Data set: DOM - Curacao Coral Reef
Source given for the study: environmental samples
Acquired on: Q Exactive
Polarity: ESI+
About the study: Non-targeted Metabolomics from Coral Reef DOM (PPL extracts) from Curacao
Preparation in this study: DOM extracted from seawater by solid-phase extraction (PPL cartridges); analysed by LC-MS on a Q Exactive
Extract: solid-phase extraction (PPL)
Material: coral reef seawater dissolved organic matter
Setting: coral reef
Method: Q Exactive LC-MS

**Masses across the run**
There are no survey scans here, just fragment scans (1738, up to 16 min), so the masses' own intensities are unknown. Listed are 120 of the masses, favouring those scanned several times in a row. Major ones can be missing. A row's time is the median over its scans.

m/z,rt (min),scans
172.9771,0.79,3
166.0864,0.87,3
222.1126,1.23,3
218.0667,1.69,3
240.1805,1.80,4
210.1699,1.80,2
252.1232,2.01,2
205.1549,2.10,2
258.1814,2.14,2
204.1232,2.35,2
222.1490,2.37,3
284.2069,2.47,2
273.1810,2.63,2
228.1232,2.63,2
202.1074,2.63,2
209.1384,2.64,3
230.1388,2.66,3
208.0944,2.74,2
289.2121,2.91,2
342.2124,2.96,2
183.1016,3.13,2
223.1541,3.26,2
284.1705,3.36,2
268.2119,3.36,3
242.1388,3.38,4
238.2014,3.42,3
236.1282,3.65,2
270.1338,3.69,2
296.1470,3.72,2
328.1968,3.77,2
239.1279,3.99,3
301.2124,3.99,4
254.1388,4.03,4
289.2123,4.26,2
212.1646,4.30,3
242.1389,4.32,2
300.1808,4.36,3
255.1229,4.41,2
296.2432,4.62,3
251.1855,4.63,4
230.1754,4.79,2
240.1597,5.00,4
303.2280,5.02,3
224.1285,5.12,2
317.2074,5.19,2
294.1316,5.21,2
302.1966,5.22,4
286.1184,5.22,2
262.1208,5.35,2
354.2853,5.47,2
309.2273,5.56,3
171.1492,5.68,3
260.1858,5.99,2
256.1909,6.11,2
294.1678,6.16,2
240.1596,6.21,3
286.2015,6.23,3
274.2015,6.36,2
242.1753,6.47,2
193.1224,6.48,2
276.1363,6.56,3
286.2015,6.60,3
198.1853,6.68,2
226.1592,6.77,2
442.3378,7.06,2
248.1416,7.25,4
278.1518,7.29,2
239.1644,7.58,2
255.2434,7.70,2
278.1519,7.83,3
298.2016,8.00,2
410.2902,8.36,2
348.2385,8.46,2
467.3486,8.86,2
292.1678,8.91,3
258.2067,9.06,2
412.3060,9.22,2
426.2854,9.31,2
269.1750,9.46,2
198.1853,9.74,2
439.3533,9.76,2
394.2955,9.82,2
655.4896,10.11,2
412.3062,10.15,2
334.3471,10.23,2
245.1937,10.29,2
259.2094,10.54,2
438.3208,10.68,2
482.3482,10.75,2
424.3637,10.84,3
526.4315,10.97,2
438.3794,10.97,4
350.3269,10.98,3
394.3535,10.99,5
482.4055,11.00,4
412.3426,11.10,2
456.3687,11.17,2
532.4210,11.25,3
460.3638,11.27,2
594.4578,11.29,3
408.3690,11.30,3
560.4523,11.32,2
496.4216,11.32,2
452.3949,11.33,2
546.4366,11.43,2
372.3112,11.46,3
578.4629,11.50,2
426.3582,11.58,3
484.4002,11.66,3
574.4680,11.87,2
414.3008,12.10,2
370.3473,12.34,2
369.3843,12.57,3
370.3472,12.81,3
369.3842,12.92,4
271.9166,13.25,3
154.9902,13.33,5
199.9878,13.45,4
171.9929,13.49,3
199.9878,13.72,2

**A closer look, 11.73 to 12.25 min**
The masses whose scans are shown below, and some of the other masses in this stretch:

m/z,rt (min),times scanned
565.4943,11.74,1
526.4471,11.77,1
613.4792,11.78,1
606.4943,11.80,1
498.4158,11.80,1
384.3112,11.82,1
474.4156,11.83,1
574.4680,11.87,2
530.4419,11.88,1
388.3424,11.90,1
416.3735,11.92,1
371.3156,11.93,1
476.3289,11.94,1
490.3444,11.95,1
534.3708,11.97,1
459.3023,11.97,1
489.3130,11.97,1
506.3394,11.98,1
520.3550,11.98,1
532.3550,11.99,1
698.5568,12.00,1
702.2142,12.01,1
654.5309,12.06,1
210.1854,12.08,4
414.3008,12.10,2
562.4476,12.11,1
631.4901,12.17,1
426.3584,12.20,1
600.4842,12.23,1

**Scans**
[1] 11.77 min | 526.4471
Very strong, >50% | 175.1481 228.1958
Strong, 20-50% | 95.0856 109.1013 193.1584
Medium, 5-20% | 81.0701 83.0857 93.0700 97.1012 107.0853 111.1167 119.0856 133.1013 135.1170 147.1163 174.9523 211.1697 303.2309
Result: Precursor ion composition C31H60NO5+; no structure assigned.
Fragment ions:
228.1958: C13H26NO2+
211.1697: C13H23O2+
193.1584: C13H21O+
175.1481: C13H19+
147.1163: C11H15+
135.1170: C10H15+
133.1013: C10H13+
119.0856: C9H11+
111.1167: C8H15+
109.1013: C8H13+
107.0853: C8H11+
97.1012: C7H13+
95.0856: C7H11+
93.0700: C7H9+
83.0857: C6H11+
81.0701: C6H9+

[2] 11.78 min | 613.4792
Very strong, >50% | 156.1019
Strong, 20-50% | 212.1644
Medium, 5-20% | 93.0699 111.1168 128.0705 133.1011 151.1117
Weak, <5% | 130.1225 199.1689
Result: Ranked ion formulas (unconfirmed): C34H65N2O7+ 0.84. If C34H65N2O7+: fragments: 212.1644 C12H22NO2+, 156.1019 C8H14NO2+, 151.1117 C10H15O+, 133.1011 C10H13+, 128.0705 C6H10NO2+, 111.1168 C8H15+, 93.0699 C7H9+.

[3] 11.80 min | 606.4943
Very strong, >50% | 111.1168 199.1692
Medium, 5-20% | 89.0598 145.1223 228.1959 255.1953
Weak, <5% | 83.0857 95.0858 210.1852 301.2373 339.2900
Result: Ranked ion formulas (unconfirmed): C33H68NO8+ 0.87. If C33H68NO8+: assigned ions: 255.1953 C15H27O3+, 228.1959 C13H26NO2+, 199.1692 C12H23O2+, 145.1223 C8H17O2+, 111.1168 C8H15+.

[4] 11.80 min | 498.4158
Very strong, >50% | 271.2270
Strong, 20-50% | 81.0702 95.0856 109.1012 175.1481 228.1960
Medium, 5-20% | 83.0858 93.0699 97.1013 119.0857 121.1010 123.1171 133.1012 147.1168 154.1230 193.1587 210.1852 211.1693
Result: Tentative composition C29H56NO5+.
Fragment ions:
271.2270: C16H31O3+
228.1960: C13H26NO2+
211.1693: C13H23O2+
210.1852: C13H24NO+
193.1587: C13H21O+
175.1481: C13H19+
154.1230: C9H16NO+
147.1168: C11H15+
133.1012: C10H13+
123.1171: C9H15+
119.0857: C9H11+
109.1012: C8H13+
97.1013: C7H13+
95.0856: C7H11+
93.0699: C7H9+
83.0858: C6H11+
81.0702: C6H9+

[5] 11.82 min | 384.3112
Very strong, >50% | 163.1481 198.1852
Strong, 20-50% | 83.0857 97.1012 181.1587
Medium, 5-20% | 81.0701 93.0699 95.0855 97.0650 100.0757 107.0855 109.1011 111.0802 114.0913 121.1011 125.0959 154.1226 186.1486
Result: Tentative composition C22H42NO4+.
Fragment ions:
198.1852: C12H24NO+
186.1486: C10H20NO2+
181.1587: C12H21O+
163.1481: C12H19+
154.1226: C9H16NO+
125.0959: C8H13O+
114.0913: C6H12NO+
111.0802: C7H11O+
109.1011: C8H13+
107.0855: C8H11+
100.0757: C5H10NO+
97.1012: C7H13+
97.0650: C6H9O+
95.0855: C7H11+
93.0699: C7H9+
83.0857: C6H11+
81.0701: C6H9+

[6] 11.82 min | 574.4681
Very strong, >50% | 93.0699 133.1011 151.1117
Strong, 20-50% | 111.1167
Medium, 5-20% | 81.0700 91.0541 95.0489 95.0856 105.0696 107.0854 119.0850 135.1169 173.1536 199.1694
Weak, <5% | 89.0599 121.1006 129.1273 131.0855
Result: Tentative composition C32H64NO7+. This ion alone may not settle the call.
Fragment ions:
199.1694: C12H23O2+
173.1536: C10H21O2+
151.1117: C10H15O+
135.1169: C10H15+
133.1011: C10H13+
131.0855: C10H11+
129.1273: C8H17O+
119.0850: C9H11+
111.1167: C8H15+
107.0854: C8H11+
105.0696: C8H9+
95.0856: C7H11+
95.0489: C6H7O+
93.0699: C7H9+
91.0541: C7H7+
81.0700: C6H9+

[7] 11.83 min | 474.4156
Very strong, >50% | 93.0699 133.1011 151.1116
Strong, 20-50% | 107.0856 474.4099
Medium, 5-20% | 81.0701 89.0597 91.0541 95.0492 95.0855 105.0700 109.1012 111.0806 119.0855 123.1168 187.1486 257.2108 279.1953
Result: Tentative composition C27H56NO5+. This ion alone may not settle the call.
Fragment ions:
474.4099: C27H56NO5+ (precursor)
257.2108: C15H29O3+
187.1486: C14H19+
151.1116: C10H15O+
133.1011: C10H13+
123.1168: C9H15+
119.0855: C9H11+
111.0806: C7H11O+
109.1012: C8H13+
107.0856: C8H11+
105.0700: C8H9+
95.0855: C7H11+
95.0492: C6H7O+
93.0699: C7H9+
91.0541: C7H7+
81.0701: C6H9+

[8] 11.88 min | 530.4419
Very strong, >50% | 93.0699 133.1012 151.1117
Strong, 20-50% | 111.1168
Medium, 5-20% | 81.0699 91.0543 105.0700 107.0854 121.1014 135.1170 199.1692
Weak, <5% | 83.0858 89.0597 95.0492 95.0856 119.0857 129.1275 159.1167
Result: Ion C30H60NO6+, likely [M+NH4]+ of C30H56O6; structure open.
Fragment ions:
199.1692: C12H23O2+
159.1167: C12H15+
151.1117: C10H15O+
135.1170: C10H15+
133.1012: C10H13+
111.1168: C8H15+
107.0854: C8H11+
105.0700: C8H9+
95.0856: C7H11+
93.0699: C7H9+
91.0543: C7H7+
81.0699: C6H9+

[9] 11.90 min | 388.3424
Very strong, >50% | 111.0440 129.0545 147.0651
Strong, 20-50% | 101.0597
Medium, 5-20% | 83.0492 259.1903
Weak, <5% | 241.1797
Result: The ion is C22H46NO4+.
Fragment ions:
259.1903: C14H27O4+
147.0651: C6H11O4+
129.0545: C6H9O3+
111.0440: C6H7O2+
101.0597: C5H9O2+
83.0492: C5H7O+

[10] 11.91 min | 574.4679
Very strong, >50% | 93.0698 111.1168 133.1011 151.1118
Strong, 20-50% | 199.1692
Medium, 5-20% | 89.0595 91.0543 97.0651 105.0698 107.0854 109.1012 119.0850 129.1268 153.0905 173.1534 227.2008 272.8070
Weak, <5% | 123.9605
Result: Tentative composition C32H64NO7+. This ion alone may not settle the call.
Fragment ions:
227.2008: C14H27O2+
199.1692: C12H23O2+
173.1534: C10H21O2+
153.0905: C9H13O2+
151.1118: C10H15O+
133.1011: C10H13+
129.1268: C8H17O+
119.0850: C9H11+
111.1168: C8H15+
109.1012: C8H13+
107.0854: C8H11+
105.0698: C8H9+
97.0651: C6H9O+
93.0698: C7H9+
91.0543: C7H7+

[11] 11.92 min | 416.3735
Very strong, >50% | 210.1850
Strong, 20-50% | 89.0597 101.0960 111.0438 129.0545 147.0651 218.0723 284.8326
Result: Tentative composition C24H50NO4+.
Fragment ions:
210.1850: C13H24NO+
147.0651: C6H11O4+
129.0545: C6H9O3+
111.0438: C6H7O2+
101.0960: C6H13O+

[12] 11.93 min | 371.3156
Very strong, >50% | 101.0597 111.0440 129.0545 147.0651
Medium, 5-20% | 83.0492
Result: [M+H]+ of Di(2-ethylhexyl) adipate (C22H42O4); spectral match. C(=O)(CCCCC(=O)OCC(CC)CCCC)OCC(CC)CCCC. Class: Lipids and lipid-like molecules / Fatty Acyls.
Fragment ions:
147.0651: C6H11O4+
129.0545: C6H9O3+
111.0440: C6H7O2+
101.0597: C5H9O2+
83.0492: C5H7O+

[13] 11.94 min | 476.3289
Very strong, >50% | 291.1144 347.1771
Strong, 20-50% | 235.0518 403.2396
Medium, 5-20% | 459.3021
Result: Tentatively bis(2,4-ditert-butylphenyl) hydrogen phosphite, CC(C)(C)c1ccc(OP(O)Oc2ccc(C(C)(C)C)cc2C(C)(C)C)c(C(C)(C)C)c1 (C28H43O3P, [M+NH4]+). Class: Benzene and substituted derivatives.
Fragment ions:
459.3021: C28H44O3P+ (loss of NH3)
403.2396: C24H36O3P+ (loss of C4H11N)
347.1771: C20H28O3P+
291.1144: C16H20O3P+
235.0518: C12H12O3P+
Ranked candidates for C28H43O3P [M+NH4]+:
57% bis(2,4-ditert-butylphenyl) hydrogen phosphite, CC(C)(C)c1ccc(OP(O)Oc2ccc(C(C)(C)C)cc2C(C)(C)C)c(C(C)(C)C)c1
43% something else

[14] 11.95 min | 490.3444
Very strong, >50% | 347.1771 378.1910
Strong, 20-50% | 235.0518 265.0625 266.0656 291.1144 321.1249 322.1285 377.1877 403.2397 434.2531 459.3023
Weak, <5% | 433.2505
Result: Tentative composition C29H49NO3P+. This ion alone may not settle the call.
Fragment ions:
459.3023: C28H44O3P+ (loss of CH5N)
403.2397: C24H36O3P+ (loss of C5H13N)
347.1771: C20H28O3P+
291.1144: C16H20O3P+
235.0518: C12H12O3P+

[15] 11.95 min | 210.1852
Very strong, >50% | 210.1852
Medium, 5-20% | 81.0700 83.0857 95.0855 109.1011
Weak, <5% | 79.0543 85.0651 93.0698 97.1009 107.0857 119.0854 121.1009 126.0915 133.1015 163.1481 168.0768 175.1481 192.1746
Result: The ion is C13H24NO+.
Fragment ions:
210.1852: C13H24NO+ (precursor)
192.1746: C13H22N+ (loss of H2O)
175.1481: C13H19+ (loss of H2O + NH3)
163.1481: C12H19+ (loss of CH5NO)
133.1015: C10H13+
126.0915: C7H12NO+ (loss of C6H12)
109.1011: C8H13+
107.0857: C8H11+
97.1009: C7H13+
95.0855: C7H11+
93.0698: C7H9+
85.0651: C5H9O+
83.0857: C6H11+
81.0700: C6H9+
79.0543: C6H7+

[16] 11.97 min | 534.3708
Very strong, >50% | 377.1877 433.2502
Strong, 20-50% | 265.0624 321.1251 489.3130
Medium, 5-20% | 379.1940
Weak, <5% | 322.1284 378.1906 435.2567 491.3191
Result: Ranked ion formulas (unconfirmed): C31H53NO4P+ 0.90. Top candidate: [M+H]+ of C31H52NO4P. If C31H53NO4P+: assigned ions: 489.3130 C29H46O4P+, 433.2502 C25H38O4P+, 377.1877 C21H30O4P+, 321.1251 C17H22O4P+, 265.0624 C13H14O4P+. Neutral losses: C2H7N to 489.3130.

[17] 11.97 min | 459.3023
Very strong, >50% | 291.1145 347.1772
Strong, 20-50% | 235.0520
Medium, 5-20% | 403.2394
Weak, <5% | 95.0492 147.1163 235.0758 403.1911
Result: Elutes with scan 13, and the two masses fit one molecule, C28H43O3P, as [M+NH4]+ there and [M+H]+ here. That would make the ion C28H44O3P+.
Fragment ions:
403.2394: C24H36O3P+ (loss of C4H8)
347.1772: C20H28O3P+
291.1145: C16H20O3P+
235.0520: C12H12O3P+
Ranked candidates for C28H43O3P [M+H]+:
49% bis(2,4-ditert-butylphenyl) hydrogen phosphite, CC(C)(C)c1ccc(OP(O)Oc2ccc(C(C)(C)C)cc2C(C)(C)C)c(C(C)(C)C)c1
3% bis(3,5-ditert-butylphenyl) hydrogen phosphite, CC(C)(C)c1cc(OP(O)Oc2cc(C(C)(C)C)cc(C(C)(C)C)c2)cc(C(C)(C)C)c1
3% bis(3,4-ditert-butylphenyl) hydrogen phosphite, CC(C)(C)c1ccc(OP(O)Oc2ccc(C(C)(C)C)c(C(C)(C)C)c2)cc1C(C)(C)C
45% something else

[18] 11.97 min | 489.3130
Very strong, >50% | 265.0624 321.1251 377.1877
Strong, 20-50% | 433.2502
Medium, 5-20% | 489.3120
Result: Ion C29H46O4P+, likely [M+H]+ of C29H45O4P; structure open. Class: Organic phosphoric acids and derivatives.
Fragment ions:
489.3120: C29H46O4P+ (precursor)
433.2502: C25H38O4P+ (loss of C4H8)
377.1877: C21H30O4P+
321.1251: C17H22O4P+
265.0624: C13H14O4P+

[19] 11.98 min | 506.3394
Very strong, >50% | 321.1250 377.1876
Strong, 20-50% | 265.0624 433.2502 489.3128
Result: Comes out with scan 18, and the two masses fit one molecule, C29H45O4P, as [M+H]+ there and [M+NH4]+ here. Tentatively bis(2,4-ditert-butylphenyl) methyl phosphate, COP(=O)(Oc1ccc(C(C)(C)C)cc1C(C)(C)C)Oc1ccc(C(C)(C)C)cc1C(C)(C)C (C29H45O4P, [M+NH4]+).
Fragment ions:
489.3128: C29H46O4P+ (loss of NH3)
433.2502: C25H38O4P+ (loss of C4H11N)
377.1876: C21H30O4P+
321.1250: C17H22O4P+
265.0624: C13H14O4P+
Ranked candidates for C29H45O4P [M+NH4]+:
64% bis(2,4-ditert-butylphenyl) methyl phosphate, COP(=O)(Oc1ccc(C(C)(C)C)cc1C(C)(C)C)Oc1ccc(C(C)(C)C)cc1C(C)(C)C
36% something else

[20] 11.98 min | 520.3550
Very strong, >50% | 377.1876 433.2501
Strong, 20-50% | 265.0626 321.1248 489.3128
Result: Ranked ion formulas (unconfirmed): C30H51NO4P+ 0.46. Neutral losses: CH5N to 489.3128.

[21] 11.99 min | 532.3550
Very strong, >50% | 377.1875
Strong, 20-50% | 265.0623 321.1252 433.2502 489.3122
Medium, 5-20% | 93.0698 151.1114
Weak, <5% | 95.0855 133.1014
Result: Ranked ion formulas (unconfirmed): C31H51NO4P+ 0.45. Fragments with one fitting formula: 151.1114 C10H15O+, 93.0698 C7H9+.

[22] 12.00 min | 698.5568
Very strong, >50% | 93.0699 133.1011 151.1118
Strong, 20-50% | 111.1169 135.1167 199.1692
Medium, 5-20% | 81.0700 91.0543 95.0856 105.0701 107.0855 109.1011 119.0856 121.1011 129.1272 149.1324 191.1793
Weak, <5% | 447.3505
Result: Tentative composition C40H76NO8+.
Fragment ions:
199.1692: C12H23O2+
191.1793: C14H23+
151.1118: C10H15O+
149.1324: C11H17+
135.1167: C10H15+
133.1011: C10H13+
129.1272: C8H17O+
119.0856: C9H11+
111.1169: C8H15+
109.1011: C8H13+
107.0855: C8H11+
105.0701: C8H9+
95.0856: C7H11+
93.0699: C7H9+
91.0543: C7H7+
81.0700: C6H9+

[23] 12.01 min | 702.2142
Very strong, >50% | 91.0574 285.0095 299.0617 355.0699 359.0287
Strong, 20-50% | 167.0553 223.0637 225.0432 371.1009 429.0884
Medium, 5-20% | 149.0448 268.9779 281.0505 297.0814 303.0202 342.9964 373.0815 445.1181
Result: Reads as siloxane background ion.

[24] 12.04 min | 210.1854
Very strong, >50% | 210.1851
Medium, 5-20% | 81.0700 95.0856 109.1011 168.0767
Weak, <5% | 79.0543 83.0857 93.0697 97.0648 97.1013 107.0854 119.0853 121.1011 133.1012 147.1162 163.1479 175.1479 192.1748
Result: The ion is C13H24NO+.
Fragment ions:
210.1851: C13H24NO+ (precursor)
192.1748: C13H22N+ (loss of H2O)
175.1479: C13H19+ (loss of H2O + NH3)
163.1479: C12H19+ (loss of CH5NO)
147.1162: C11H15+
133.1012: C10H13+
109.1011: C8H13+
107.0854: C8H11+
97.1013: C7H13+
97.0648: C6H9O+
95.0856: C7H11+
93.0697: C7H9+
83.0857: C6H11+
81.0700: C6H9+
79.0543: C6H7+

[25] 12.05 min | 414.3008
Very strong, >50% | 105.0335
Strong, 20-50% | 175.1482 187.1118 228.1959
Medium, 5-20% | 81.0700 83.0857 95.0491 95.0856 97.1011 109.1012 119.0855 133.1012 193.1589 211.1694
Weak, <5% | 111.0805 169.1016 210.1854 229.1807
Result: The ion is C26H40NO3+.
Fragment ions:
228.1959: C13H26NO2+
211.1694: C13H23O2+
193.1589: C13H21O+
187.1118: C13H15O+
175.1482: C13H19+
133.1012: C10H13+
119.0855: C9H11+
109.1012: C8H13+
105.0335: C7H5O+
97.1011: C7H13+
95.0856: C7H11+
95.0491: C6H7O+
83.0857: C6H11+
81.0700: C6H9+

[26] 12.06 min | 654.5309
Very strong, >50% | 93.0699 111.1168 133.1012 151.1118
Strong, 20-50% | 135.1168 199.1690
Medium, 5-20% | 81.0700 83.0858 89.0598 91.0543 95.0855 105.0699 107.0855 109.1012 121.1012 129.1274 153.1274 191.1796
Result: Tentative composition C38H72NO7+.
Fragment ions:
199.1690: C12H23O2+
191.1796: C14H23+
153.1274: C10H17O+
151.1118: C10H15O+
135.1168: C10H15+
133.1012: C10H13+
129.1274: C8H17O+
111.1168: C8H15+
109.1012: C8H13+
107.0855: C8H11+
105.0699: C8H9+
95.0855: C7H11+
93.0699: C7H9+
91.0543: C7H7+
83.0858: C6H11+
81.0700: C6H9+

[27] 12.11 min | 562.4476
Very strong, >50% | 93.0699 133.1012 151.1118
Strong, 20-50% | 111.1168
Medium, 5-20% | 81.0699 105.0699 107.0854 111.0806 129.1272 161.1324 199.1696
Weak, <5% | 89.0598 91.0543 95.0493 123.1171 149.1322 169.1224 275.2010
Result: Tentative composition C34H60NO5+.
Fragment ions:
199.1696: C12H23O2+
169.1224: C10H17O2+
161.1324: C12H17+
151.1118: C10H15O+
133.1012: C10H13+
129.1272: C8H17O+
111.1168: C8H15+
111.0806: C7H11O+
107.0854: C8H11+
105.0699: C8H9+
93.0699: C7H9+
91.0543: C7H7+
81.0699: C6H9+

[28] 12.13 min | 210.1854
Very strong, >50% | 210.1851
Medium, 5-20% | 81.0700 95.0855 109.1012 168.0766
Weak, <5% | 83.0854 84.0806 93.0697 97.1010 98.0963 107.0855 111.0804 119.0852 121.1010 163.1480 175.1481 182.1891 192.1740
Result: The ion is C13H24NO+.
Fragment ions:
210.1851: C13H24NO+ (precursor)
192.1740: C13H22N+ (loss of H2O)
175.1481: C13H19+ (loss of H2O + NH3)
163.1480: C12H19+ (loss of CH5NO)
111.0804: C7H11O+ (loss of C6H13N)
109.1012: C8H13+
107.0855: C8H11+
98.0963: C6H12N+
97.1010: C7H13+
95.0855: C7H11+
93.0697: C7H9+
84.0806: C5H10N+
83.0854: C6H11+
81.0700: C6H9+

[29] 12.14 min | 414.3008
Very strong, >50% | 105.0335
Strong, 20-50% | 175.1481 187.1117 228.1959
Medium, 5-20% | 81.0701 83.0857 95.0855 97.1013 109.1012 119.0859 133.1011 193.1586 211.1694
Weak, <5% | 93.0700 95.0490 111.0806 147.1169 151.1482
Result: The ion is C26H40NO3+.
Fragment ions:
228.1959: C13H26NO2+
211.1694: C13H23O2+
193.1586: C13H21O+
187.1117: C13H15O+
175.1481: C13H19+
147.1169: C11H15+
133.1011: C10H13+
119.0859: C9H11+
109.1012: C8H13+
105.0335: C7H5O+
97.1013: C7H13+
95.0855: C7H11+
95.0490: C6H7O+
83.0857: C6H11+
81.0701: C6H9+

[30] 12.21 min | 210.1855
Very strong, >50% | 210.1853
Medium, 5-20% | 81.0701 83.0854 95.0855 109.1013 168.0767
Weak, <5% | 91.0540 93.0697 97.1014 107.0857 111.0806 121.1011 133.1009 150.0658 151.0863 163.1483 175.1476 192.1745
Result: The ion is C13H24NO+.
Fragment ions:
210.1853: C13H24NO+ (precursor)
192.1745: C13H22N+ (loss of H2O)
175.1476: C13H19+ (loss of H2O + NH3)
163.1483: C12H19+ (loss of CH5NO)
133.1009: C10H13+
111.0806: C7H11O+ (loss of C6H13N)
109.1013: C8H13+
107.0857: C8H11+
97.1014: C7H13+
95.0855: C7H11+
93.0697: C7H9+
91.0540: C7H7+
83.0854: C6H11+
81.0701: C6H9+

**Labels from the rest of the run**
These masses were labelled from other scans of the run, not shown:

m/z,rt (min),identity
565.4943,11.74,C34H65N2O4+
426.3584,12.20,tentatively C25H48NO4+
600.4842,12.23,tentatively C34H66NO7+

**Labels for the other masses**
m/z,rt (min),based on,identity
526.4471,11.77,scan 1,C31H60NO5+
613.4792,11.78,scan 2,unlabelled
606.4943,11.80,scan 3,unlabelled
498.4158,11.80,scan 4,tentatively C29H56NO5+
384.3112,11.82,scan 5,tentatively C22H42NO4+
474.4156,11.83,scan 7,tentatively C27H56NO5+
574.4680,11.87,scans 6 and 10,tentatively C32H64NO7+
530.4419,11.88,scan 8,probably C30H56O6 [M+NH4]+
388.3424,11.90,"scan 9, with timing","probably [M+NH4]+ of the molecule that gives 371.3156 (putatively Di(2-ethylhexyl) adipate), usually a lab contaminant"
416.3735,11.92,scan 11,tentatively C24H50NO4+
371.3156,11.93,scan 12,"putatively Di(2-ethylhexyl) adipate, C22H42O4 [M+H]+, usually a lab contaminant"
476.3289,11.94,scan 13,"tentatively bis(2,4-ditert-butylphenyl) hydrogen phosphite, C28H43O3P [M+NH4]+, usually a lab contaminant"
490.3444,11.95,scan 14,tentatively C29H49NO3P+
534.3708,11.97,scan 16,unlabelled
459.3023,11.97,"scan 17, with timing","probably [M+H]+ of the molecule that gives 476.3289 (C28H43O3P), usually a lab contaminant"
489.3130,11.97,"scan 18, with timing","probably [M+H]+ of the molecule that gives 506.3394 (tentatively bis(2,4-ditert-butylphenyl) methyl phosphate), usually a lab contaminant"
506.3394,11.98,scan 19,"tentatively bis(2,4-ditert-butylphenyl) methyl phosphate, C29H45O4P [M+NH4]+, usually a lab contaminant"
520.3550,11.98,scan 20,unlabelled
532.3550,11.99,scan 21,unlabelled
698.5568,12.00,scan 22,tentatively C40H76NO8+
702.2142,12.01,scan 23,probably a siloxane background ion
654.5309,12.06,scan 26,tentatively C38H72NO7+
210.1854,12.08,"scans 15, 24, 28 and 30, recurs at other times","C13H24NO+ (perhaps background, or a peak's tail)"
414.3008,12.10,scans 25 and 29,C26H40NO3+
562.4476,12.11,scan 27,tentatively C34H60NO5+
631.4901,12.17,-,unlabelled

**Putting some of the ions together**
- At 11.93 min, 2 masses probably come from one molecule, putatively Di(2-ethylhexyl) adipate (C22H42O4), usually a lab contaminant: 371.3156 [M+H]+ and 388.3424 [M+NH4]+.
- At 11.94 min, 2 masses probably come from one molecule, tentatively bis(2,4-ditert-butylphenyl) hydrogen phosphite (C28H43O3P), usually a lab contaminant: 476.3289 [M+NH4]+ and 459.3023 [M+H]+.
- At 11.98 min, 2 masses probably come from one molecule, tentatively bis(2,4-ditert-butylphenyl) methyl phosphate (C29H45O4P), usually a lab contaminant: 506.3394 [M+NH4]+ and 489.3130 [M+H]+.